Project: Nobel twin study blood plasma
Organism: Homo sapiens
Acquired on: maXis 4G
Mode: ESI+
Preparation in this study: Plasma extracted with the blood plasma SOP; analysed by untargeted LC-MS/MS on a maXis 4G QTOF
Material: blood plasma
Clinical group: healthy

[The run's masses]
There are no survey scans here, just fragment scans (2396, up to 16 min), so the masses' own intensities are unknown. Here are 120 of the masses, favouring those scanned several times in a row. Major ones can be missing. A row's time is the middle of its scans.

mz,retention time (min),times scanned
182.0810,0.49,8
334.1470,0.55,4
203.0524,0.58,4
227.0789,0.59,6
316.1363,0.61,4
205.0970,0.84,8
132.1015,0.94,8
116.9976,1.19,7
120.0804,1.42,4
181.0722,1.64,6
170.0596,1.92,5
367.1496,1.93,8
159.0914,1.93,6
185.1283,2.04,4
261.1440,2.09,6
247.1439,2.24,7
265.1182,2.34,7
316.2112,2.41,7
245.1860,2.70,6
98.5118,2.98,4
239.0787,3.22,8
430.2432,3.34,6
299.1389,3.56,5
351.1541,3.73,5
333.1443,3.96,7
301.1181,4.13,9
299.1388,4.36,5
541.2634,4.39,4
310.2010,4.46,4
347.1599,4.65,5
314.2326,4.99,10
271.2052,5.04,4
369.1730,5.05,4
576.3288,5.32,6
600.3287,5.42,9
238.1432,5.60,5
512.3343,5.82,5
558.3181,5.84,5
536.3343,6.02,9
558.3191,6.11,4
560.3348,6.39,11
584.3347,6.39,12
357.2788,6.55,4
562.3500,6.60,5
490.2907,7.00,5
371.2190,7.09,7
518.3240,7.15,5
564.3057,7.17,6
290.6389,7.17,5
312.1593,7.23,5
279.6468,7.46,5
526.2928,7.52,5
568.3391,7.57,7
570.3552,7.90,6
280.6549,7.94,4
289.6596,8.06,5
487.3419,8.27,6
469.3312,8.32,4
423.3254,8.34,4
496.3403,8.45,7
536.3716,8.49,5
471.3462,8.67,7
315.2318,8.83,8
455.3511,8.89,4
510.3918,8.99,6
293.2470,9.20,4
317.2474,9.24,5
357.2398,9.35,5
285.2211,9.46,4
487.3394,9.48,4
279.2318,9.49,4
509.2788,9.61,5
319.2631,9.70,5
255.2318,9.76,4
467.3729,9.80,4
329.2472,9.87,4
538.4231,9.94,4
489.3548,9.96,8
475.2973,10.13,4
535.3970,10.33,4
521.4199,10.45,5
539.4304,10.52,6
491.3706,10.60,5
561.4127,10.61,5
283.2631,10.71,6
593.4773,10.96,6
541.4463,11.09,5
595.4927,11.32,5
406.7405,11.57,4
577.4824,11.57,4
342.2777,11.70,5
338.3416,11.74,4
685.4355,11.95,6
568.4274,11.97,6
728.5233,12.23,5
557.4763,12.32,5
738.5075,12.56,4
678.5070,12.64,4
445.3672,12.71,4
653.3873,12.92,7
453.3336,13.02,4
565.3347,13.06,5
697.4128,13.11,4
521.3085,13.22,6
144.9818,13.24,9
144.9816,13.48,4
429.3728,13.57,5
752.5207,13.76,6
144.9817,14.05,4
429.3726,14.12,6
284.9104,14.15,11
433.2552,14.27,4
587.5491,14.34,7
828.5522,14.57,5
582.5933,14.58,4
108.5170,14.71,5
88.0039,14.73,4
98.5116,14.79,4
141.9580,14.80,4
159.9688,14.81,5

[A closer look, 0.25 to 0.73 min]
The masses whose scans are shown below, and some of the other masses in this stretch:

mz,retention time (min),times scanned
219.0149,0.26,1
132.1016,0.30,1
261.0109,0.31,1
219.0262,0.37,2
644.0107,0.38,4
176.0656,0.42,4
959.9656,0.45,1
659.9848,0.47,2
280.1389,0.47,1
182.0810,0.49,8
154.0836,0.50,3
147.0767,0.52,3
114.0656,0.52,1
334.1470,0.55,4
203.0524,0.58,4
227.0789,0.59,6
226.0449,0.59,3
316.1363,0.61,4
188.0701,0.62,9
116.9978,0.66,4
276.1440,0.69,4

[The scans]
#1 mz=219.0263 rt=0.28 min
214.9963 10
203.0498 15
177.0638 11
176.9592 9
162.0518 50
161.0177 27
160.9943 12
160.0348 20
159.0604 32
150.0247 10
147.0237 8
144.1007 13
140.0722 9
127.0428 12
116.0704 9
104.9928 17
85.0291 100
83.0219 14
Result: Unassigned.

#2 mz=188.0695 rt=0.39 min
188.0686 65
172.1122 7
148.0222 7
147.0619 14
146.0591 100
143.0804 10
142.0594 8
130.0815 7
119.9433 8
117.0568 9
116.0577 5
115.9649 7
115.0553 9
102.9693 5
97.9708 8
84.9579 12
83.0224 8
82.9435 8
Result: Ion formula probably C11H10NO2+. This scan alone may not settle the call. (p = 0.76).
Peak assignments:
m/z 146.0591 C9H8NO+ loss of C2H2O
m/z 188.0686 precursor

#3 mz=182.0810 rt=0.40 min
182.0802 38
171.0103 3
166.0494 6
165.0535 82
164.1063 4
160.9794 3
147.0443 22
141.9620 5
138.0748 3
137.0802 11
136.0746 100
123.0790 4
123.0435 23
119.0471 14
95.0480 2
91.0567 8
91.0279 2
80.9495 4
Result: Likely Tyrosine, NC(Cc1ccc(O)cc1)C(=O)O (C9H11NO3, [M+H]+). (p = 0.88).
Peak assignments:
m/z 123.0435 C7H7O2+ loss of C2H5NO
m/z 136.0746 C8H10NO+ tyrosine immonium
m/z 147.0443 C9H7O2+ loss of H2O + NH3
m/z 165.0535 C9H9O3+ loss of NH3
m/z 166.0494 C8H8NO3+ loss of CH4
m/z 182.0802 precursor
Chance of each structure for C9H11NO3 [M+H]+:
Tyrosine, NC(Cc1ccc(O)cc1)C(=O)O, p=88%
none of these, p=12%

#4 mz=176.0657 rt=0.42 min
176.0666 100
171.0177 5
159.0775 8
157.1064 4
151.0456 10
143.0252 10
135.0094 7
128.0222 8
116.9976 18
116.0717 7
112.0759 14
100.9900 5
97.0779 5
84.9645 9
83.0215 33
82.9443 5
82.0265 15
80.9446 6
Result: No confident match or formula.

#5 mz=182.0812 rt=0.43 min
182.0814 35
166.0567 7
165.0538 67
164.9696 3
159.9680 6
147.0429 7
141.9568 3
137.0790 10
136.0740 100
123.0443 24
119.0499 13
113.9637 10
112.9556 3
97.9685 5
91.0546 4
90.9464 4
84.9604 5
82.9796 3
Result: Composition C9H12NO3+; not identified further. This scan alone may not settle the call.

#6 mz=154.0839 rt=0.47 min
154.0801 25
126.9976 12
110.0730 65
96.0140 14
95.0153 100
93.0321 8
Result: Ion formula probably C8H12NO2+.

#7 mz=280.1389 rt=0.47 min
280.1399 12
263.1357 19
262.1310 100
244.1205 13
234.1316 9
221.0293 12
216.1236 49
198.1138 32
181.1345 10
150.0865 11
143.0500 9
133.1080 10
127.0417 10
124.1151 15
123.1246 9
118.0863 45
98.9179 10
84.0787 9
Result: Ion formula probably C11H22NO7+.

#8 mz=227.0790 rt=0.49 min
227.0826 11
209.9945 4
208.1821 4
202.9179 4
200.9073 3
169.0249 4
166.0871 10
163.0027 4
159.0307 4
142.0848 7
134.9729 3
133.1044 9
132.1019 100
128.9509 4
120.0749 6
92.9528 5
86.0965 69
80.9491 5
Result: Composition C11H12N2NaO2+; not identified further. Another ion of the same compound would help confirm this.

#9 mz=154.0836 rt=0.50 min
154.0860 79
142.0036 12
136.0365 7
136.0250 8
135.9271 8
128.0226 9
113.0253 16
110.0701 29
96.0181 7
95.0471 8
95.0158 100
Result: Ion formula probably C8H12NO2+.

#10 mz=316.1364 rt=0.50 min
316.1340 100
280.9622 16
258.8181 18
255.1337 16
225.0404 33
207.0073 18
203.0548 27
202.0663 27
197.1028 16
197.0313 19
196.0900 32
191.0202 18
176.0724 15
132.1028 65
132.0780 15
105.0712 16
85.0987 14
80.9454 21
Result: Composition C12H23NNaO7+; not identified further. Another ion of the same compound would help confirm this.

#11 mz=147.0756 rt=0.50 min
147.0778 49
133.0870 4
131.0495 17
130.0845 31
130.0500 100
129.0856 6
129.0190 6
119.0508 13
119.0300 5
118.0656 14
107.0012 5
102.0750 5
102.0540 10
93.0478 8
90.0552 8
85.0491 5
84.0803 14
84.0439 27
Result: [M+H]+ of C5H10N2O3; best candidate, uncertain: Glutamine, NC(=O)CCC(N)C(=O)O. This scan alone may not settle the call. (p = 0.64).
Peak assignments:
m/z 84.0439 C4H6NO+ loss of CH5NO2
m/z 90.0552 C3H8NO2+ loss of C2H3NO
m/z 102.0540 C4H8NO2+ loss of CH3NO
m/z 130.0500 C5H8NO3+ loss of NH3
m/z 147.0778 precursor
Chance of each structure for C5H10N2O3 [M+H]+:
Glutamine, NC(=O)CCC(N)C(=O)O, p=64%
none of these, p=36%

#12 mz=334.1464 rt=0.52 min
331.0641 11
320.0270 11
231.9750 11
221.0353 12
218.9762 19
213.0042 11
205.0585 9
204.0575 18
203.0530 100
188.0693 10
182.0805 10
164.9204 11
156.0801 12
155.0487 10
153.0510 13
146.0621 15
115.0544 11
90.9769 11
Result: Ion formula probably C18H24NO3S+.

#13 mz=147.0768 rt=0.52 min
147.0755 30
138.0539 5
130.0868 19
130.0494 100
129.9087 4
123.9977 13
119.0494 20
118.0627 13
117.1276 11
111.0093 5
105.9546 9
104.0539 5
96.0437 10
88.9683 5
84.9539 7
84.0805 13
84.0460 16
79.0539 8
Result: Likely Glutamine, NC(=O)CCC(N)C(=O)O (C5H10N2O3, [M+H]+).

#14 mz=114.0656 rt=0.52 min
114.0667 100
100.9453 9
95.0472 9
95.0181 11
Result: Ion formula probably C4H8N3O+. Another ion of the same compound would help confirm this.

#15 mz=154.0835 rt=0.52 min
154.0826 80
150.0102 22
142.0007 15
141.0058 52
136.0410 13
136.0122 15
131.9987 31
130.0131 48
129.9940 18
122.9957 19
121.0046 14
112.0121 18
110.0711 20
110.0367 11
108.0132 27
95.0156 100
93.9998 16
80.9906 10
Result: Ion formula probably C6H13NNaO2+. This scan alone may not settle the call. Much of the strong signal is not assigned to this ion.

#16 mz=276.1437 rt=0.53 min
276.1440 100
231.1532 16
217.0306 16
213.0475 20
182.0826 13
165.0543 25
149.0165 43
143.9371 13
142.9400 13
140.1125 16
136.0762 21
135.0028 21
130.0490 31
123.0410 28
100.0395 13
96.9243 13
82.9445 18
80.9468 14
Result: Ion formula probably C12H22NO6+.

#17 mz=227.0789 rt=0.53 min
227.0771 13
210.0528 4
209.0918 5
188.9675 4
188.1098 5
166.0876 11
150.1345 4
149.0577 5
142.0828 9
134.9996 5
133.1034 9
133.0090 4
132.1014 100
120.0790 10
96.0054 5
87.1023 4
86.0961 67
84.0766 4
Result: Composition C11H12N2NaO2+; not identified further. Another ion of the same compound would help confirm this.

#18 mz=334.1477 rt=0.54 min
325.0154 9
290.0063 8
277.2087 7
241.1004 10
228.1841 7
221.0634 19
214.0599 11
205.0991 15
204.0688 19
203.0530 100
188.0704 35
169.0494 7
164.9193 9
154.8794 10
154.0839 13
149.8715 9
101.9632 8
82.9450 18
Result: Ion formula probably C18H24NO3S+. This scan alone may not settle the call.

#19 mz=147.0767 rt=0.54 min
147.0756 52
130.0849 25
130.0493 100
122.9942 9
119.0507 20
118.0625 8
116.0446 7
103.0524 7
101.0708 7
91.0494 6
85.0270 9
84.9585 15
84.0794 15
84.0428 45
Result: Composition C5H11N2O3+; not identified further. This scan alone may not settle the call.

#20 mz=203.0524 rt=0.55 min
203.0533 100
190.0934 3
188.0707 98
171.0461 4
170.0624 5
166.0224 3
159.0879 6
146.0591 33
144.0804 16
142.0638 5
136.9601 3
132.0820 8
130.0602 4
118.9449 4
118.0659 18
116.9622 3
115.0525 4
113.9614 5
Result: Likely calcium adduct ion: CaC6H15N2OS+. (p = 0.57)

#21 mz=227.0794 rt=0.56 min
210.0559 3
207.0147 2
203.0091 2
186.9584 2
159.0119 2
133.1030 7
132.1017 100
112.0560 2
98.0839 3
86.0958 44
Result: Ion formula probably C11H12N2NaO2+. Another ion of the same compound would help confirm this. Much of the strong signal is not assigned to this ion.

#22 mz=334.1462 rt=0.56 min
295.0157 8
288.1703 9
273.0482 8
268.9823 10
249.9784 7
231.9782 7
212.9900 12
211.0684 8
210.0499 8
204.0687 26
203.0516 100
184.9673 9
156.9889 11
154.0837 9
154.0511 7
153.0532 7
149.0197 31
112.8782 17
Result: Likely formula C18H23NO3S ([M+H]+, ion C18H24NO3S+). This scan alone may not settle the call. (p = 0.78).
Peak assignments:
m/z 203.0516 C12H11OS+ loss of C6H13NO2
m/z 204.0687 C8H14NO3S+ loss of C10H10

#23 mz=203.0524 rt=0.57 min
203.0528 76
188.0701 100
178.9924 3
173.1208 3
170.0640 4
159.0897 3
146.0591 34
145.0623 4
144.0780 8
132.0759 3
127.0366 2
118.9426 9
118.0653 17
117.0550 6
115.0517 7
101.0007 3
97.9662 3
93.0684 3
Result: Likely calcium adduct ion: CaC6H15N2OS+. (p = 0.57)

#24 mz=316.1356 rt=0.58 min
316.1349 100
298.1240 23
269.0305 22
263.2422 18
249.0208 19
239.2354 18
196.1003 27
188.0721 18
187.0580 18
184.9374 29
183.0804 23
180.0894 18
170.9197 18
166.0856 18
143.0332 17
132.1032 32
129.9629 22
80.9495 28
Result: Ion formula probably C12H23NNaO7+. This scan alone may not settle the call.

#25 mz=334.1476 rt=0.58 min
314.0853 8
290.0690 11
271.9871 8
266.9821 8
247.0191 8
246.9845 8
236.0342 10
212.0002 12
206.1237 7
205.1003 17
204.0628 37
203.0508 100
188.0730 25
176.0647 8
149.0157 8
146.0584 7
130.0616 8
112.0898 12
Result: Ion formula probably C18H24NO3S+. This scan alone may not settle the call.

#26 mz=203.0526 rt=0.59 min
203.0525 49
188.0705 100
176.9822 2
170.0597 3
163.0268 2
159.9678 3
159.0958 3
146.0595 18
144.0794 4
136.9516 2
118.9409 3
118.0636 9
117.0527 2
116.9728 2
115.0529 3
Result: Likely calcium adduct ion: CaC6H15N2OS+. (p = 0.57)

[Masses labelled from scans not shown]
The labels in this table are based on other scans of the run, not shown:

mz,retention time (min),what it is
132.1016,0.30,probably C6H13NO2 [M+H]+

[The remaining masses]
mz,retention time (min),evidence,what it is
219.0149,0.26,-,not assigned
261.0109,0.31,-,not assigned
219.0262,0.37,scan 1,not assigned
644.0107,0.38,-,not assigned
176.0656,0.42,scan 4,not assigned
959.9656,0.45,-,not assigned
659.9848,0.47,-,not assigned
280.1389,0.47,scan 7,tentatively C11H22NO7+
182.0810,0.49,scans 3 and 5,"likely Tyrosine, C9H11NO3 [M+H]+"
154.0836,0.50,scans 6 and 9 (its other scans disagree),tentatively C8H12NO2+
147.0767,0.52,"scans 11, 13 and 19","likely Glutamine, C5H10N2O3 [M+H]+"
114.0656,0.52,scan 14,tentatively C4H8N3O+
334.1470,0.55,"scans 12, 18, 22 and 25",probably C18H23NO3S [M+H]+
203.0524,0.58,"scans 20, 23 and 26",probably a calcium adduct ion
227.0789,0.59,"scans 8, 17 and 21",probably C11H12N2NaO2+
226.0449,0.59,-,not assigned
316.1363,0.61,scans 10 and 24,probably C12H23NNaO7+
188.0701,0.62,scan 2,tentatively C11H10NO2+
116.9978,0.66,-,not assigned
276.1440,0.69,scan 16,tentatively C12H22NO6+